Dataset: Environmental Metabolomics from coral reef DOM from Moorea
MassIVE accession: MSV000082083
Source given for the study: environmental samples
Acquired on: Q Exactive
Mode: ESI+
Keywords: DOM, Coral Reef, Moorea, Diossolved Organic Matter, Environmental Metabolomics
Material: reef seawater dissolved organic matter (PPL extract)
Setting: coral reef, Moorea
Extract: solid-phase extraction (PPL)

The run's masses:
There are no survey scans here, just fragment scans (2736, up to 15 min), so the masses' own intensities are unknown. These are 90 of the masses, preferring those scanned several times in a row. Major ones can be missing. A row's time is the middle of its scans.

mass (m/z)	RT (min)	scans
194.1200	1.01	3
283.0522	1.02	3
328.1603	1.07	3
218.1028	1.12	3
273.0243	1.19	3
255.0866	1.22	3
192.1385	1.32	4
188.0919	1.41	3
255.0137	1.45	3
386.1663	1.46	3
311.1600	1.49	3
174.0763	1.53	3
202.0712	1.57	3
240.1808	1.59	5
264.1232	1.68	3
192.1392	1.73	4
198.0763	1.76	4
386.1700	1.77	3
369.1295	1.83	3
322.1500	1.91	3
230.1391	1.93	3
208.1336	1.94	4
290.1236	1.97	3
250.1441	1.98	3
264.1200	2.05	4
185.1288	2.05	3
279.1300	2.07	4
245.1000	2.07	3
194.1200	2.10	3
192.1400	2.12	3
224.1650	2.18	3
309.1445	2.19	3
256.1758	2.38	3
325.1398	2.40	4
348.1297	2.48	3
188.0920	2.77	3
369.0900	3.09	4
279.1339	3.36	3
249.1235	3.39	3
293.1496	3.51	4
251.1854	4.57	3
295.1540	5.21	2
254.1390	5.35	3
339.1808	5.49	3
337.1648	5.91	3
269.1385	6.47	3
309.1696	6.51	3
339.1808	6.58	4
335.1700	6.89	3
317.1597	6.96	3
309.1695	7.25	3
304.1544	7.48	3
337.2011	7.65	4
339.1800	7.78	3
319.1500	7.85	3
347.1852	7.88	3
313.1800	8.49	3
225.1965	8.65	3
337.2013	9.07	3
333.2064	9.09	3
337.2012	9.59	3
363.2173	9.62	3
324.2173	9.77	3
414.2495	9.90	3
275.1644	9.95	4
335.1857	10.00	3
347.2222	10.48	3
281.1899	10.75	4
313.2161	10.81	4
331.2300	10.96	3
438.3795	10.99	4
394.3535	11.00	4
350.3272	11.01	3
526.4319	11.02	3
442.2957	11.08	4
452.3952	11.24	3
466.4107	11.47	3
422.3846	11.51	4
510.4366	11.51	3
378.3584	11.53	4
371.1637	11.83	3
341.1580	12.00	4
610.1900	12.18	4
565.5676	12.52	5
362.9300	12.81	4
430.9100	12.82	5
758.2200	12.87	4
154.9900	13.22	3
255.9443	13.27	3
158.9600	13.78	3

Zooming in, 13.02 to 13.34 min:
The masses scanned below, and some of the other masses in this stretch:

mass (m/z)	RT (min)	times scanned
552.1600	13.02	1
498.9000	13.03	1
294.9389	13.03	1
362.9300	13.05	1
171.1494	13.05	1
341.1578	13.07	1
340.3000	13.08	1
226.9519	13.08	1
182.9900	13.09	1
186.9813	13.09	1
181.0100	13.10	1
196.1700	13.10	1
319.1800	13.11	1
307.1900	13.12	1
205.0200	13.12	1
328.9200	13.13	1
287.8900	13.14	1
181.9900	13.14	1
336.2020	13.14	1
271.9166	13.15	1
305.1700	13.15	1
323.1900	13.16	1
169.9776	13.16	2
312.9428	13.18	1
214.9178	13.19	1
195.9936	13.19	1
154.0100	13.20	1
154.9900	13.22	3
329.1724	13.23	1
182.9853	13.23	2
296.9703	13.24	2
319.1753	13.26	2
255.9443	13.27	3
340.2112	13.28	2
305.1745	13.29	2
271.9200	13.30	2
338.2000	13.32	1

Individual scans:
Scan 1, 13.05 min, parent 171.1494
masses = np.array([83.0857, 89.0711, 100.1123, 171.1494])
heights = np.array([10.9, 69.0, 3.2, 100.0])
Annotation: Likely formula C9H18N2O ([M+H]+, ion C9H19N2O+). Confidence 0.93.
Candidates for C9H18N2O [M+H]+, with the chance of each: 2-amino-N-cyclohexylpropanamide, CC(N)C(=O)NC1CCCCC1 (0.08) | 2-(methylamino)-N-(1-methylcyclopentyl)acetamide, CNCC(=O)NC1(C)CCCC1 (0.04) | 1-Cyclohexyl-3-ethylurea, CCNC(=O)NC1CCCCC1 (0.04) | other (0.84)
Peaks: 171.1494 C9H19N2O+ precursor | 100.1123 C6H14N+ | 89.0711 C3H9N2O+ | 83.0857 C6H11+

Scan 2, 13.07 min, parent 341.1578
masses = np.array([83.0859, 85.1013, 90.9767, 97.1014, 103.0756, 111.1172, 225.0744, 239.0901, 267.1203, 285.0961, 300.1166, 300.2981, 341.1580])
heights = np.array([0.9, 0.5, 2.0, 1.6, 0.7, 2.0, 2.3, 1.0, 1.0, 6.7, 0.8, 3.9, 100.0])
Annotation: The ion is C15H26NaO7+. A better scan would help confirm this.

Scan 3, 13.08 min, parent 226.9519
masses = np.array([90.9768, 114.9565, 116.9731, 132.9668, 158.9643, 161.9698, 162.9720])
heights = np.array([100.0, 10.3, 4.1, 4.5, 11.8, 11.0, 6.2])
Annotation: Reads as salt cluster ion. Confidence 0.80.

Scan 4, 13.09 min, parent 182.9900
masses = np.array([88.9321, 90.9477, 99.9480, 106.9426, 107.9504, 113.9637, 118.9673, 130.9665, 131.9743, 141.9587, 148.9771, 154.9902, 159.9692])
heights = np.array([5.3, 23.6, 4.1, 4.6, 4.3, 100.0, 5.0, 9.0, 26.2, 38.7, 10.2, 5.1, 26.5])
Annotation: Reads as inorganic or metal-containing ion. Confidence 0.80.

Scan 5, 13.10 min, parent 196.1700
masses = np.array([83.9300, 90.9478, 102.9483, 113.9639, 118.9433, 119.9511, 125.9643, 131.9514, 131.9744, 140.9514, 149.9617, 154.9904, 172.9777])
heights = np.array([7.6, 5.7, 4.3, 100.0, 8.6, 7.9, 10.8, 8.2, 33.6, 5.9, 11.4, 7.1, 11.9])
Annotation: Reads as inorganic or metal-containing ion. Confidence 0.80.

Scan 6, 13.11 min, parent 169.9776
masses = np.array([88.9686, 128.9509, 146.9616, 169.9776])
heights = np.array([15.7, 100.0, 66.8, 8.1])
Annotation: Reads as inorganic or metal-containing ion. Confidence 0.80.

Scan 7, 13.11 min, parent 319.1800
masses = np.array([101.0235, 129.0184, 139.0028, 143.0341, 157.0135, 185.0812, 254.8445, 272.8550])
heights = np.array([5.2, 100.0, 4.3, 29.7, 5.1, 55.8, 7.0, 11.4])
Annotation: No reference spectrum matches. No formula scored well. By mass alone: 101.0235 C4H5O3+.

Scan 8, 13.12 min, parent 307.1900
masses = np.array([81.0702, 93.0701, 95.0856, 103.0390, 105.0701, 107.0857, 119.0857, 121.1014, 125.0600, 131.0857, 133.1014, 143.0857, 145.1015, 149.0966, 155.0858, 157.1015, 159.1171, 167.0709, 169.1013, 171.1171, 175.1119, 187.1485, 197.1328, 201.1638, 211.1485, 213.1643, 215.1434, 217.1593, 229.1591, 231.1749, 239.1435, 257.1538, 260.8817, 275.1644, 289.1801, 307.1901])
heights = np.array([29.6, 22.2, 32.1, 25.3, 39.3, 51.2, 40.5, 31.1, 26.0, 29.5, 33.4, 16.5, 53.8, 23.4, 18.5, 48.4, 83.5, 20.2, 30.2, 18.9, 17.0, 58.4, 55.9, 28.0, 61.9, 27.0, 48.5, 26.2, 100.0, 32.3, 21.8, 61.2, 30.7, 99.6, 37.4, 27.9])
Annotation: Likely formula C18H26O4 ([M+H]+, ion C18H27O4+). Confidence 0.79.
Peaks: 307.1901 C18H27O4+ precursor | 289.1801 C18H25O3+ | 275.1644 C17H23O3+ | 257.1538 C17H21O2+ | 239.1435 C17H19O+ | 231.1749 C16H23O+ | 229.1591 C16H21O+ | 217.1593 C15H21O+ | 215.1434 C15H19O+ | 213.1643 C16H21+ | 211.1485 C16H19+ | 201.1638 C15H21+ | 197.1328 C15H17+ | 187.1485 C14H19+ | 175.1119 C12H15O+ | 171.1171 C13H15+ | 167.0709 C9H11O3+ | 159.1171 C12H15+ | 157.1015 C12H13+ | 155.0858 C12H11+ | 149.0966 C10H13O+ | 143.0857 C11H11+ | 133.1014 C10H13+ | 125.0600 C7H9O2+ | 121.1014 C9H13+ | 119.0857 C9H11+ | 107.0857 C8H11+ | 105.0701 C8H9+ | 103.0390 C4H7O3+ | 95.0856 C7H11+ | 93.0701 C7H9+ | 81.0702 C6H9+

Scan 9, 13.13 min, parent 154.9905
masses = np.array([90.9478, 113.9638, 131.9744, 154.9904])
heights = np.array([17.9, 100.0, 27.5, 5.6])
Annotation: Reads as inorganic or metal-containing ion. Confidence 0.80.

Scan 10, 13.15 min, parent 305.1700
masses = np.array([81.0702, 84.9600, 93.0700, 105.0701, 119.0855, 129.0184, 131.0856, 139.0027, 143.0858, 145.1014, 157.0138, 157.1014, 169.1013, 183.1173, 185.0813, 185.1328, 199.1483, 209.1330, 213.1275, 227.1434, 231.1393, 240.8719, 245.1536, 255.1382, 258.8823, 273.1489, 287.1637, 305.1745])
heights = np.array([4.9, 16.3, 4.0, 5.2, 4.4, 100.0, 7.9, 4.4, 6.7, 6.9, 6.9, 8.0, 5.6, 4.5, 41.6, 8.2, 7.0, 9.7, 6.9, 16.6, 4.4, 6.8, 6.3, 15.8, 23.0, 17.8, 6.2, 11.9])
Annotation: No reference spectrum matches. No formula scored well. By mass alone: 169.1013 C13H13+, 157.1014 C12H13+, 143.0858 C11H11+, 129.0184 C5H5O4+, 105.0701 C8H9+.

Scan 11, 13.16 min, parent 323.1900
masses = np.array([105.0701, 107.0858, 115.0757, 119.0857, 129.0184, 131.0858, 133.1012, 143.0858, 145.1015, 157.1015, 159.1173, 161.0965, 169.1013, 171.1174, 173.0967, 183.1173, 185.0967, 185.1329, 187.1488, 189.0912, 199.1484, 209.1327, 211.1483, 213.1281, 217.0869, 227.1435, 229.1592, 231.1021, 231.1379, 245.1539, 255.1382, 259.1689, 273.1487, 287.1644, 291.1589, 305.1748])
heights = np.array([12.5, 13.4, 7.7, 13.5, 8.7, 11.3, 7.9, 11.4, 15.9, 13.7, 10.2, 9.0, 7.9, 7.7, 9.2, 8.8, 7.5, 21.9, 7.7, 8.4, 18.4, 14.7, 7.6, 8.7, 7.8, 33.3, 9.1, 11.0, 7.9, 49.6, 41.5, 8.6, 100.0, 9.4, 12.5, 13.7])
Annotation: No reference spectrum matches. No formula scored well. By mass alone: 171.1174 C13H15+, 159.1173 C12H15+, 157.1015 C12H13+, 143.0858 C11H11+, 133.1012 C10H13+, 119.0857 C9H11+, 115.0757 C6H11O2+, 107.0858 C8H11+, 105.0701 C8H9+.

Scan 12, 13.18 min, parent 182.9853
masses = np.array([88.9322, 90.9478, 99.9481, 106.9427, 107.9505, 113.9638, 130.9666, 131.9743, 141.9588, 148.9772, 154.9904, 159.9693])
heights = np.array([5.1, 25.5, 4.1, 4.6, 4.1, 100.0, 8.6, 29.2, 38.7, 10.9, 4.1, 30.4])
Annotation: Reads as inorganic or metal-containing ion. Confidence 0.80.

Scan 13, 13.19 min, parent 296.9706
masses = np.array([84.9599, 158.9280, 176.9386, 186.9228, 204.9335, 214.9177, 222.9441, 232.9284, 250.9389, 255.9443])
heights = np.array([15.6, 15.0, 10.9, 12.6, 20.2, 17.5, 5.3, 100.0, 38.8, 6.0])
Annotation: Reads as inorganic or metal-containing ion. Confidence 0.80.

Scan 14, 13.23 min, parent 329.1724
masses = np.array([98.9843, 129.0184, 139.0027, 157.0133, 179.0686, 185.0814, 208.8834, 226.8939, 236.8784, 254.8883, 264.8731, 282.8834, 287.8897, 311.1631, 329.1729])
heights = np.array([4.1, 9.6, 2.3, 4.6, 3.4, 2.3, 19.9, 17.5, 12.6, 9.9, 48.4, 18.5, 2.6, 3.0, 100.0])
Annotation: Ion formula probably C18H26NaO4+. Another ion of the same compound would help confirm this. Much of the strong signal is not assigned to this ion.

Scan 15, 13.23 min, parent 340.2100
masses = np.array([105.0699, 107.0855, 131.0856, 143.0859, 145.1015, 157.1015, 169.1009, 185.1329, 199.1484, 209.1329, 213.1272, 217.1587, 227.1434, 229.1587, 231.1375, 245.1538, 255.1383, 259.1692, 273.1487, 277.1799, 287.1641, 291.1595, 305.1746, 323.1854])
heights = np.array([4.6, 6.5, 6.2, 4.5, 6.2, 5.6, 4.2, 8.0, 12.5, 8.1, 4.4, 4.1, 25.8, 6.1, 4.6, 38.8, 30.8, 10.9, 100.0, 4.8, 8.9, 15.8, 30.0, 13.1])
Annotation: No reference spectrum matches. No formula scored well. By mass alone: 157.1015 C12H13+, 107.0855 C8H11+.

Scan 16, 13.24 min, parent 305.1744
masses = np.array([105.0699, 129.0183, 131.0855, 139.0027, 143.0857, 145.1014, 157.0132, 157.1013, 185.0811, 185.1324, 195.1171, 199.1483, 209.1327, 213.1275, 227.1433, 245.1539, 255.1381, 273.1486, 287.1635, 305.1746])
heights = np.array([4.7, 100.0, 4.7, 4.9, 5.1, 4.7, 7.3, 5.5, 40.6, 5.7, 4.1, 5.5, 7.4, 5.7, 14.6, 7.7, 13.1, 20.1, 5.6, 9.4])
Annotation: Ion formula probably C18H25O4+. A better scan would help confirm this. Confidence 0.51.
Peaks: 305.1746 C18H25O4+ precursor | 273.1486 C17H21O3+ | 255.1381 C17H19O2+ | 245.1539 C16H21O2+ | 227.1433 C16H19O+ | 213.1275 C15H17O+ | 209.1327 C16H17+ | 199.1483 C15H19+ | 195.1171 C15H15+ | 185.1324 C14H17+ | 185.0811 C9H13O4+ | 157.1013 C12H13+ | 143.0857 C11H11+ | 129.0183 C5H5O4+ | 105.0699 C8H9+

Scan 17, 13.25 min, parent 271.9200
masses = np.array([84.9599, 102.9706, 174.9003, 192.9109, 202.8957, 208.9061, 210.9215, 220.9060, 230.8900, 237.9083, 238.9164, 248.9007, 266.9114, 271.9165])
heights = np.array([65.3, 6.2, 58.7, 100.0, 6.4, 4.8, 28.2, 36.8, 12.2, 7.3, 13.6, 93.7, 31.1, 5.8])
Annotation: Reads as inorganic or metal-containing ion. Confidence 0.80.

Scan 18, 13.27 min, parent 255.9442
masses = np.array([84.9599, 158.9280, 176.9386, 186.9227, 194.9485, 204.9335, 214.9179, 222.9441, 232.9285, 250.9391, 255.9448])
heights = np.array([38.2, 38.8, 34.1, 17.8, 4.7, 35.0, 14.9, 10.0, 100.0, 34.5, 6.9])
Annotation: Reads as inorganic or metal-containing ion. Confidence 0.80.

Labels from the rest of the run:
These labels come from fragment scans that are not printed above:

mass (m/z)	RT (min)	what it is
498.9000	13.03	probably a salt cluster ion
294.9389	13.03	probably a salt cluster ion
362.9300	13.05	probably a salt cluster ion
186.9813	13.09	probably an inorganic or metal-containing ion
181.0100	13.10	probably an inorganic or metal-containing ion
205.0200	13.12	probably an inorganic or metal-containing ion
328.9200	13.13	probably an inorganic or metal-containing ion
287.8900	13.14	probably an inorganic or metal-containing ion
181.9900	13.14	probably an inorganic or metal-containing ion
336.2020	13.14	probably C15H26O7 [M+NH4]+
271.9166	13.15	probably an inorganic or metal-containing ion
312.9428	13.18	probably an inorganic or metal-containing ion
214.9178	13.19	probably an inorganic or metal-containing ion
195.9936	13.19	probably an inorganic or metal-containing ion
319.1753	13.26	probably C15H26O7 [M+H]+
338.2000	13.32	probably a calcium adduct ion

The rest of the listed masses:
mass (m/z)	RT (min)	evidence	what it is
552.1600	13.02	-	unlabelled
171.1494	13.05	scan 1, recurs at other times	probably C9H18N2O [M+H]+ (perhaps background, or a peak's tail)
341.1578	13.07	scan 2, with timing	probably [M+Na]+ of the molecule that gives 336.2020 (C15H26O7)
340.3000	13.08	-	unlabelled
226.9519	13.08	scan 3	probably a salt cluster ion
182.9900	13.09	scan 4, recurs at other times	probably an inorganic or metal-containing ion (perhaps background, or a peak's tail)
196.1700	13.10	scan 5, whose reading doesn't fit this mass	unlabelled
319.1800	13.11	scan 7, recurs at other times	unlabelled (perhaps background, or a peak's tail)
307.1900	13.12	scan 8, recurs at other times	probably C18H26O4 [M+H]+ (perhaps background, or a peak's tail)
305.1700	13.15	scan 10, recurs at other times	unlabelled (perhaps background, or a peak's tail)
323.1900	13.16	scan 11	unlabelled
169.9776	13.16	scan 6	probably an inorganic or metal-containing ion
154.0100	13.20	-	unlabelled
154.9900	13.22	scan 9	probably an inorganic or metal-containing ion
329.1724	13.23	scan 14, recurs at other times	tentatively C18H26NaO4+ (the spectrum may be mixed) (perhaps background, or a peak's tail)
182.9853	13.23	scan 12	probably an inorganic or metal-containing ion
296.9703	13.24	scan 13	probably an inorganic or metal-containing ion
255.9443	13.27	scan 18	probably an inorganic or metal-containing ion
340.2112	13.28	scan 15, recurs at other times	unlabelled (perhaps background, or a peak's tail)
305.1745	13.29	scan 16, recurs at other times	tentatively C18H25O4+ (perhaps background, or a peak's tail)
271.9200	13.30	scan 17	probably an inorganic or metal-containing ion

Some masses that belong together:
- At 13.14 min, 2 masses probably come from one molecule, C15H26O7: 336.2020 [M+NH4]+ and 341.1578 [M+Na]+.